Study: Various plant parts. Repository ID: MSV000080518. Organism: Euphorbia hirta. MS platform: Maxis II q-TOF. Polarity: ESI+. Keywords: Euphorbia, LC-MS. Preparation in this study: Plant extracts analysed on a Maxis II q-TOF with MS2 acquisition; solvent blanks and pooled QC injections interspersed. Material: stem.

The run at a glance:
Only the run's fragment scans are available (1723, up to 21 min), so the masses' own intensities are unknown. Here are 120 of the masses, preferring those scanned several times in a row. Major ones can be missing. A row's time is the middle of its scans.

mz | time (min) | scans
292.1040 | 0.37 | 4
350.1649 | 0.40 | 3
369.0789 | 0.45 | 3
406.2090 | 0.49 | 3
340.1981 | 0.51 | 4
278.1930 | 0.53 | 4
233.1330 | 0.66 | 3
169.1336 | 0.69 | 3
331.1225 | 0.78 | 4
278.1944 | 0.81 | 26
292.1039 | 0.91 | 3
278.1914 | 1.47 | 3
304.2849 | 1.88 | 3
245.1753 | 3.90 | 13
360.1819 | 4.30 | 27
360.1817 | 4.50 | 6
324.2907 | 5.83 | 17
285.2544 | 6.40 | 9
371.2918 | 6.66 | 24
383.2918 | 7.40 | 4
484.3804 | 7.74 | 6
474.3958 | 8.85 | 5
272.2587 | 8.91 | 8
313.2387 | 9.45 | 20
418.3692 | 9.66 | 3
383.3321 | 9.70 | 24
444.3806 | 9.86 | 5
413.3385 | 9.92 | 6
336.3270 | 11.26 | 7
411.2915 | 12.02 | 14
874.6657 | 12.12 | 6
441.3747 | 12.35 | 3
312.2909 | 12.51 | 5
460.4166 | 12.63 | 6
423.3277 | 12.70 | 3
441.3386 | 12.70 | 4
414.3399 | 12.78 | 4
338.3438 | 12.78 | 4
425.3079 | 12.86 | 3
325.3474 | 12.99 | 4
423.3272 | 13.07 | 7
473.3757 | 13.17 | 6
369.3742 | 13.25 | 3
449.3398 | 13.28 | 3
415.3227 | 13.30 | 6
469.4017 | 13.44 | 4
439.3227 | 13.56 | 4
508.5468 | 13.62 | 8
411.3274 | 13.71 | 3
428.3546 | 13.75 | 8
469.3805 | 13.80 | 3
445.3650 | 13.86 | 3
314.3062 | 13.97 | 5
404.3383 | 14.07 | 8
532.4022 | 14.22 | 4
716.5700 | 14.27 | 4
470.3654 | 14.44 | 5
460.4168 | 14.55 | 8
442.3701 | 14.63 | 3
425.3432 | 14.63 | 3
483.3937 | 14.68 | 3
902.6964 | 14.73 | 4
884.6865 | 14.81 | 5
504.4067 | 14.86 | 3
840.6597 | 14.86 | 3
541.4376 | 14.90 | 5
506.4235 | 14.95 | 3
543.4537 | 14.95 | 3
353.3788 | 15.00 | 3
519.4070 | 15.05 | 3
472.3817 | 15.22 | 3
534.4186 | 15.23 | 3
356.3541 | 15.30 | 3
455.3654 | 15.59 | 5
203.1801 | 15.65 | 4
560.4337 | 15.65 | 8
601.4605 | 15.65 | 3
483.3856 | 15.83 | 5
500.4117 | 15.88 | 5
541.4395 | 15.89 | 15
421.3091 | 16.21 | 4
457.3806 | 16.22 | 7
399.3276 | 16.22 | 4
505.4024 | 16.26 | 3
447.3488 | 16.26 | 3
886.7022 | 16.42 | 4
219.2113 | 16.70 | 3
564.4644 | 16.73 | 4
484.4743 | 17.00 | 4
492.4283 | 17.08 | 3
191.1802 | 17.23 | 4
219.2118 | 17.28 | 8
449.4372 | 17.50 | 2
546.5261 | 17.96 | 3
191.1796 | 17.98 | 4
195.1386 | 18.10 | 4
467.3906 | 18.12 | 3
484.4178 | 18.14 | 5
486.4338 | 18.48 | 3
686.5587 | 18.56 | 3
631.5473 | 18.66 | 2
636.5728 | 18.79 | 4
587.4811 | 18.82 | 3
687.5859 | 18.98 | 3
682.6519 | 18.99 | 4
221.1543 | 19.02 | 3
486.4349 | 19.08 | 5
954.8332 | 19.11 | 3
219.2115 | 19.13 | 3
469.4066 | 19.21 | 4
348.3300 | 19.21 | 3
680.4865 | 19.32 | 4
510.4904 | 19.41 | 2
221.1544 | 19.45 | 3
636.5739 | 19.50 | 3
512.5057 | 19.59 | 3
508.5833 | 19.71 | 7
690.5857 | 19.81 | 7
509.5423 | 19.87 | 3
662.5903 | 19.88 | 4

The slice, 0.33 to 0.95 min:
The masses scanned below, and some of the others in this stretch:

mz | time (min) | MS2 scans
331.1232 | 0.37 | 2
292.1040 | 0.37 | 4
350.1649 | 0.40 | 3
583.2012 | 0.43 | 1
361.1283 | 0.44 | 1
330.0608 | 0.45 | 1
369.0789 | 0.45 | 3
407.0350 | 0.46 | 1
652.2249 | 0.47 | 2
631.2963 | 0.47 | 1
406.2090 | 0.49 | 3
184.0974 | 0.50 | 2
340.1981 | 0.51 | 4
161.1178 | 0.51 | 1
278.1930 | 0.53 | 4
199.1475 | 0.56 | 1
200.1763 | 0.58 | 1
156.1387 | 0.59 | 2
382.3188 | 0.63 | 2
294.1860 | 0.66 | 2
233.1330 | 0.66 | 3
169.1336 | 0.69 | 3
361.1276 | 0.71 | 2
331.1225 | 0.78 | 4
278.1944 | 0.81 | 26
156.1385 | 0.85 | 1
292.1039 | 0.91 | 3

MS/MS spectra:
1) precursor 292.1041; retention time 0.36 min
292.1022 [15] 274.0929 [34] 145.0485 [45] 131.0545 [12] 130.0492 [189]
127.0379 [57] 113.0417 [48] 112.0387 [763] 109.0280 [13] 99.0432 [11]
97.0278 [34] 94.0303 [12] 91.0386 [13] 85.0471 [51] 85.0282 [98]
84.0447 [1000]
Likely formula C11H17NO8 ([M+H]+, ion C11H18NO8+). (p = 0.98).
Fragment ions:
- 84.0447 C4H6NO+
- 85.0282 C4H5O2+
- 112.0387 C5H6NO2+
- 127.0379 C6H7O3+
- 130.0492 C5H8NO3+
- 145.0485 C6H9O4+
- 292.1022 precursor

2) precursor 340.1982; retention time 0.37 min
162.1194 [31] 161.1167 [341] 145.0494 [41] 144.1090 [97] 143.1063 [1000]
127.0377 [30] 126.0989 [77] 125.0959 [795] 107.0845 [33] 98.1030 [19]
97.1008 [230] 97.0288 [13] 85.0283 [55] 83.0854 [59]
Level 3: related to the [M+NH4]+ ion of 2-(hydroxymethyl)-6-(3-hydroxy-6-methylheptoxy)oxane-3,4,5-triol, CC(C)CCC(O)CCOC1OC(CO)C(O)C(O)C1O, with +O -H2 (+13.9793 Da). That gives C14H26O8 ([M+NH4]+). The link is tentative.
Fragment ions:
- 83.0854 C6H11+
- 125.0959 C8H13O+
- 127.0377 C6H7O3+
- 143.1063 C8H15O2+
- 145.0494 C6H9O4+
- 161.1167 C8H17O3+

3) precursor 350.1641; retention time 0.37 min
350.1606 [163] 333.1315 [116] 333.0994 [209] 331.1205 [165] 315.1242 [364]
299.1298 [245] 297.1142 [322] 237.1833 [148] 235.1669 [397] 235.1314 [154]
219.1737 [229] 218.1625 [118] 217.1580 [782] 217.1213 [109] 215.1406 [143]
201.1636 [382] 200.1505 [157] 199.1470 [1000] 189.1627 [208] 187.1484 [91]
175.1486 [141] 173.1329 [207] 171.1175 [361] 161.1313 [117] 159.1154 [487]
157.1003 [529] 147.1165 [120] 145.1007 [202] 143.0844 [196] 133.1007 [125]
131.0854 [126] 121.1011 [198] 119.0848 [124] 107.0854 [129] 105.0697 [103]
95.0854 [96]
Likely formula C15H24O6S ([M+NH4]+, ion C15H28NO6S+).

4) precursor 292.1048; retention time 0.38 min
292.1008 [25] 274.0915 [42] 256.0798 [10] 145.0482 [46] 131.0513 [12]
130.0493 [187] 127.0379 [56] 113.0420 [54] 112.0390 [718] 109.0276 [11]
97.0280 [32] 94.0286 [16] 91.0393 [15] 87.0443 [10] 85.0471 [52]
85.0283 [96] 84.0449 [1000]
Likely formula C11H17NO8 ([M+H]+, ion C11H18NO8+). (p = 0.98).
Fragment ions:
- 84.0449 C4H6NO+
- 85.0283 C4H5O2+
- 112.0390 C5H6NO2+
- 127.0379 C6H7O3+
- 130.0493 C5H8NO3+
- 145.0482 C6H9O4+
- 274.0915 C11H16NO7+ (loss of H2O)
- 292.1008 precursor

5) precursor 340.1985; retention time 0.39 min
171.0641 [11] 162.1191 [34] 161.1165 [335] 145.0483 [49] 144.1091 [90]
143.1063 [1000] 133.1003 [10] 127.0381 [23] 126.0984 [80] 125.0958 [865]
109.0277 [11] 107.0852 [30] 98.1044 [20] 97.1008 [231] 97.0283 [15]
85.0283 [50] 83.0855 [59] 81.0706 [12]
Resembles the [M+NH4]+ spectrum of 2-(hydroxymethyl)-6-(3-hydroxy-6-methylheptoxy)oxane-3,4,5-triol (CC(C)CCC(O)CCOC1OC(CO)C(O)C(O)C1O, m/z 326.2173); the precursor differs by +O -H2. Ion C14H30NO8+, neutral C14H26O8. The formula is firmer than the structure.
Fragment ions:
- 83.0855 C6H11+
- 125.0958 C8H13O+
- 127.0381 C6H7O3+
- 143.1063 C8H15O2+
- 145.0483 C6H9O4+
- 161.1165 C8H17O3+

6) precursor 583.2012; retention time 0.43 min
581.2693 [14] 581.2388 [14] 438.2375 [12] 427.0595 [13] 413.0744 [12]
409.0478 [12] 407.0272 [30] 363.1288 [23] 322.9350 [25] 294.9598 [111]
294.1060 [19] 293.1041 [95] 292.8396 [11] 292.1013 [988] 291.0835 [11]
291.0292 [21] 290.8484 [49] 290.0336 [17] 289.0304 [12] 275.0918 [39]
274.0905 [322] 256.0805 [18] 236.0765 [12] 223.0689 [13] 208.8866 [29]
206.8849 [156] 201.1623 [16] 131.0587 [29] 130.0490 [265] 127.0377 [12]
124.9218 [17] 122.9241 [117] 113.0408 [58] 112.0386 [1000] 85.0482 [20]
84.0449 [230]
Comes out with scan 1, and the two masses fit one molecule, C11H17NO8, as [M+H]+ there and [2M+H]+ here. Without that clue: Possibly a dimer of the ion at 292.1013. By mass alone: 130.0490 C5H8NO3+, 112.0386 C5H6NO2+, 84.0449 C4H6NO+. Commonly read as 84.0449 (glutamate or glutamine fragment), though other structures fit.

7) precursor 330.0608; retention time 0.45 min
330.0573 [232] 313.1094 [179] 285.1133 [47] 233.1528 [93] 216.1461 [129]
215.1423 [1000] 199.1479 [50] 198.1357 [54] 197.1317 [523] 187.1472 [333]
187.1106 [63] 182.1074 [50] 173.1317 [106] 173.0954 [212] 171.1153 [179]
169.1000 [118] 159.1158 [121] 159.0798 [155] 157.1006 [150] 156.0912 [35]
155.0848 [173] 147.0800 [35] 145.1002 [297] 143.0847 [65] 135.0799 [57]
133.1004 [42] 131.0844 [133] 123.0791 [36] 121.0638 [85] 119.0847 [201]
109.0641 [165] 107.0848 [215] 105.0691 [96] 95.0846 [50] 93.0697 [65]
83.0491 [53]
Comes out with scan 1, and the two masses fit one molecule, C11H17NO8, as [M+H]+ there and [M+K]+ here. Going by this scan only: By mass alone: 169.1000 C13H13+, 131.0844 C10H11+, 119.0847 C9H11+, 107.0848 C8H11+, 105.0691 C8H9+, 95.0846 C7H11+, 93.0697 C7H9+, 83.0491 C5H7O+.

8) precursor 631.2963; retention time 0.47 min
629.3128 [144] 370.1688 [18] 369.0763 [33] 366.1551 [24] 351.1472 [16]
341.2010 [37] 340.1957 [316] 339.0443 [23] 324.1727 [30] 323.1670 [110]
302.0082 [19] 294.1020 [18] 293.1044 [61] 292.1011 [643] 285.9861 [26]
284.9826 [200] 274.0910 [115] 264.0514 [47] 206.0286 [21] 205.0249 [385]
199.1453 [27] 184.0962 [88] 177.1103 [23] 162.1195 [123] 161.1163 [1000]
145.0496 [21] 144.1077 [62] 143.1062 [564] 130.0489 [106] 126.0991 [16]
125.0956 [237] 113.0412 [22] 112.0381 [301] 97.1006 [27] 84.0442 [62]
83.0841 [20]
By mass alone: 143.1062 C8H15O2+, 130.0489 C5H8NO3+, 112.0381 C5H6NO2+, 84.0442 C4H6NO+.

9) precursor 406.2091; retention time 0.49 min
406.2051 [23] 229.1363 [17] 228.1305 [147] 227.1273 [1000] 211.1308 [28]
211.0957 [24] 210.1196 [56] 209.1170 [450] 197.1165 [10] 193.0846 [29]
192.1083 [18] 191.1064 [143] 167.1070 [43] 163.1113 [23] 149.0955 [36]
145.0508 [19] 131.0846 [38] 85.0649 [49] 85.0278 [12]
Neutral formula C18H28O9 ([M+NH4]+); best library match 12:4+3O fatty acyl hexoside, SMILES O=C(O)CC1CCC(=O)C1CC=CCCOC1OC(CO)C(O)C(O)C1O. Stereochemistry is not determined.
Fragment ions:
- 85.0278 C4H5O2+
- 85.0649 C5H9O+
- 131.0846 C10H11+
- 149.0955 C10H13O+
- 163.1113 C11H15O+
- 167.1070 C10H15O2+
- 191.1064 C12H15O2+
- 197.1165 C11H17O3+
- 209.1170 C12H17O3+
- 227.1273 C12H19O4+
- 406.2051 precursor

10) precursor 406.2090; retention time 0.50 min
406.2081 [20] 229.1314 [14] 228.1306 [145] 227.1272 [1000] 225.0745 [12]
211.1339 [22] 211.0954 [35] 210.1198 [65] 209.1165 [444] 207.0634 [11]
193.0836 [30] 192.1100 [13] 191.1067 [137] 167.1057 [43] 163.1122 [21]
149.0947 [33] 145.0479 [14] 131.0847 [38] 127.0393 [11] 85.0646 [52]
[M+NH4]+, C18H28O9, O=C(O)CC1CCC(=O)C1CC=CCCOC1OC(CO)C(O)C(O)C1O, 12:4+3O fatty acyl hexoside [level 2] Stereochemistry is not determined.
Fragment ions:
- 85.0646 C5H9O+
- 127.0393 C6H7O3+
- 131.0847 C10H11+
- 149.0947 C10H13O+
- 167.1057 C10H15O2+
- 191.1067 C12H15O2+
- 209.1165 C12H17O3+
- 227.1272 C12H19O4+
- 406.2081 precursor

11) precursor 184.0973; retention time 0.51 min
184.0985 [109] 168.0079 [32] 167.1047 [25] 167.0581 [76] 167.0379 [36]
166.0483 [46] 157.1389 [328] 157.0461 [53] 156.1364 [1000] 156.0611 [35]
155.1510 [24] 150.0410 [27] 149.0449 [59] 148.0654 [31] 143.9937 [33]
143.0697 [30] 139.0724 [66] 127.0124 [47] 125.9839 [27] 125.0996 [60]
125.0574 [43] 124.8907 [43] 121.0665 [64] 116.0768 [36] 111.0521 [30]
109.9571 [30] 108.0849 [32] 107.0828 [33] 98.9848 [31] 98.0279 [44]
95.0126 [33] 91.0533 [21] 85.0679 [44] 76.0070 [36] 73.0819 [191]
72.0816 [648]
Tentative composition C9H14NO3+. This spectrum alone may not be enough to confirm it. Some main peaks are unassigned, so the spectrum may be mixed.

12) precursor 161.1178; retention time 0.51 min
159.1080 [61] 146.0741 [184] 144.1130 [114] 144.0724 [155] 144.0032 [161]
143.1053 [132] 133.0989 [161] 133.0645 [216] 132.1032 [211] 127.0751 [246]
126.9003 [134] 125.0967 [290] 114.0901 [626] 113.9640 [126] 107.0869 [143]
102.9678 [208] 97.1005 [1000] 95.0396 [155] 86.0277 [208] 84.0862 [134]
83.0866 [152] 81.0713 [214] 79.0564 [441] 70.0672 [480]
Likely formula C8H16O3 ([M+H]+, ion C8H17O3+).

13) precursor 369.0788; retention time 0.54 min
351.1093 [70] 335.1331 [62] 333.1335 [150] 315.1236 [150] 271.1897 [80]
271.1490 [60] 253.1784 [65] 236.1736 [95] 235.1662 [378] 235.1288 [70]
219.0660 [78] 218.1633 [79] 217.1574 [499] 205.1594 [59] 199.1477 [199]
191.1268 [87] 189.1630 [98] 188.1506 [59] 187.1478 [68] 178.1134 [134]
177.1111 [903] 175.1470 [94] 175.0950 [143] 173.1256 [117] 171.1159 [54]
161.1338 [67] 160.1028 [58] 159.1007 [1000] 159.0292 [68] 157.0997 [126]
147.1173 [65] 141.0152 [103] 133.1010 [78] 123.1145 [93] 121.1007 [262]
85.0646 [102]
By mass alone: 157.0997 C12H13+, 133.1010 C10H13+, 85.0646 C5H9O+.

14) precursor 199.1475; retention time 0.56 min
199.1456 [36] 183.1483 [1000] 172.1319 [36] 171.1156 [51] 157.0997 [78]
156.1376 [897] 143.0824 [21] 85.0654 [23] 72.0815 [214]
Tentative composition C15H19+. This spectrum alone may not be enough to confirm it. Some main peaks are unassigned, so the spectrum may be mixed.

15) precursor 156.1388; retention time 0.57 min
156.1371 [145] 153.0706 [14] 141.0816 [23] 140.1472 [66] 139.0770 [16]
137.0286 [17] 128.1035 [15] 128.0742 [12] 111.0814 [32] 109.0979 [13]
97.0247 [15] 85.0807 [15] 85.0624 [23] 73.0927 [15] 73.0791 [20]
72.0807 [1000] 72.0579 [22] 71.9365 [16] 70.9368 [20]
Tentative composition C9H18NO+. This scan alone may not settle the call. (p = 0.75).
Fragment ions:
- 72.0807 C4H10N+ (loss of C5H8O)
- 156.1371 precursor

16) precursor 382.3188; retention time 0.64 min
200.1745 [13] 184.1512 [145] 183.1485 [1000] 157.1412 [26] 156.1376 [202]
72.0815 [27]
Unknown.

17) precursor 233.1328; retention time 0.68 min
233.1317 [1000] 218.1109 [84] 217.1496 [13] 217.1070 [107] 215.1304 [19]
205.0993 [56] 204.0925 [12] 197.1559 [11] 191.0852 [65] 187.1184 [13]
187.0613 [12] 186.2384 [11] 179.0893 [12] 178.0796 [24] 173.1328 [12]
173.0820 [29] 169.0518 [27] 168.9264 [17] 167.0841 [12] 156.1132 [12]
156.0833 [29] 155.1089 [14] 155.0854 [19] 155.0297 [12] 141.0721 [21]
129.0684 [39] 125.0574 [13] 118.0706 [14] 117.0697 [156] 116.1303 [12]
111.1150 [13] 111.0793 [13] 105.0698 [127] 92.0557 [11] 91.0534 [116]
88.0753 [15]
Tentative composition C18H17+. This scan alone may not settle the call. (p = 0.85).
Fragment ions:
- 91.0534 C7H7+
- 105.0698 C8H9+
- 117.0697 C9H9+
- 155.0854 C12H11+ (loss of C6H6)
- 167.0841 C13H11+ (loss of C5H6)
- 191.0852 C15H11+ (loss of C3H6)
- 205.0993 C16H13+ (loss of C2H4)
- 233.1317 precursor

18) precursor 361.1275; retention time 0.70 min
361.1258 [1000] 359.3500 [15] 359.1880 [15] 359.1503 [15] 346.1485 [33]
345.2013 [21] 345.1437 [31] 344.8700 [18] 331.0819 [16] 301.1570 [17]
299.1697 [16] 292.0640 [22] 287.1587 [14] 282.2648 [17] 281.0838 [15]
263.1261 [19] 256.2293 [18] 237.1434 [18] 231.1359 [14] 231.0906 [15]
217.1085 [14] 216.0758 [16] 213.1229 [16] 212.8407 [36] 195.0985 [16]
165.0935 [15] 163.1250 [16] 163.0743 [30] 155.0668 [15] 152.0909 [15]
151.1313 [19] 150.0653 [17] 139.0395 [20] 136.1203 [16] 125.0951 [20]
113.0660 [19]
Tentative composition C14H26KO8+. This ion alone may not settle the call.

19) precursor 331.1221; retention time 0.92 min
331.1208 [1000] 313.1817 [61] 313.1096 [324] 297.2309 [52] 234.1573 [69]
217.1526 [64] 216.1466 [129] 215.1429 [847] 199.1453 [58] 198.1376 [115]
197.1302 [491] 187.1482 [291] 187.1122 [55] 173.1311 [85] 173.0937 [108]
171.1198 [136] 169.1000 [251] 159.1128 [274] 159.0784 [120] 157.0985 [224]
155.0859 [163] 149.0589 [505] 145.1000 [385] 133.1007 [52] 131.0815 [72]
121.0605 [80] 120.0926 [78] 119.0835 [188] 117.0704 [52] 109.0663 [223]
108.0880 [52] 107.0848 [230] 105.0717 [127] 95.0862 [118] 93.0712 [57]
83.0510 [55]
Mass differences fit H2O to 313.1096. By mass alone: 155.0859 C12H11+, 133.1007 C10H13+, 117.0704 C9H9+, 107.0848 C8H11+.

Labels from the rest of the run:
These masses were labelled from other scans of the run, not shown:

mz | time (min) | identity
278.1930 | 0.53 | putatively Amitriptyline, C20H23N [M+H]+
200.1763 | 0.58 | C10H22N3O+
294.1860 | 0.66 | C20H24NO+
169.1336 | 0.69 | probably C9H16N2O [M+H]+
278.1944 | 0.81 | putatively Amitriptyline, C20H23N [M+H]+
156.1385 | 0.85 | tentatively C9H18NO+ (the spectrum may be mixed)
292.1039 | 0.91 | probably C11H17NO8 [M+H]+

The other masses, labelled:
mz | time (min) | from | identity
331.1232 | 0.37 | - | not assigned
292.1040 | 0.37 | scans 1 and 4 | probably C11H17NO8 [M+H]+
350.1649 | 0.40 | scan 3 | probably C15H24O6S [M+NH4]+
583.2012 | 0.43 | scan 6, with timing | probably [2M+H]+ of the molecule that gives 292.1040 (C11H17NO8)
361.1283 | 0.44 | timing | probably [M+K]+ of the molecule that gives 340.1981 (C14H26O8)
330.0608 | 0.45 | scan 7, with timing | probably [M+K]+ of the molecule that gives 292.1040 (C11H17NO8)
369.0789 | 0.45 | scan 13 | not assigned
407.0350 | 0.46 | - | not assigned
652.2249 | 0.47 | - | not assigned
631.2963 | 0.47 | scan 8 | not assigned
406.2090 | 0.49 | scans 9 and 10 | putatively 12:4+3O fatty acyl hexoside or an isomer, C18H28O9 [M+NH4]+
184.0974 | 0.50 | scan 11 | tentatively C9H14NO3+ (the spectrum may be mixed)
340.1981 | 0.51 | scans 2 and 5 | probably C14H26O8 [M+NH4]+
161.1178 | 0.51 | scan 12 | probably C8H16O3 [M+H]+
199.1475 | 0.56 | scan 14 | tentatively C15H19+ (the spectrum may be mixed)
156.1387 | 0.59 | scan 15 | tentatively C9H18NO+
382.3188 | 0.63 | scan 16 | not assigned
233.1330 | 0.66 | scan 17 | tentatively C18H17+
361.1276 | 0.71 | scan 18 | tentatively C14H26KO8+
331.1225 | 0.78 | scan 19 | not assigned

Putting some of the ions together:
- At 0.37 min, 3 masses probably come from one molecule, C11H17NO8: 292.1040 [M+H]+, 330.0608 [M+K]+ and 583.2012 [2M+H]+.
- At 0.51 min, 2 masses probably come from one molecule, C14H26O8: 340.1981 [M+NH4]+ and 361.1283 [M+K]+.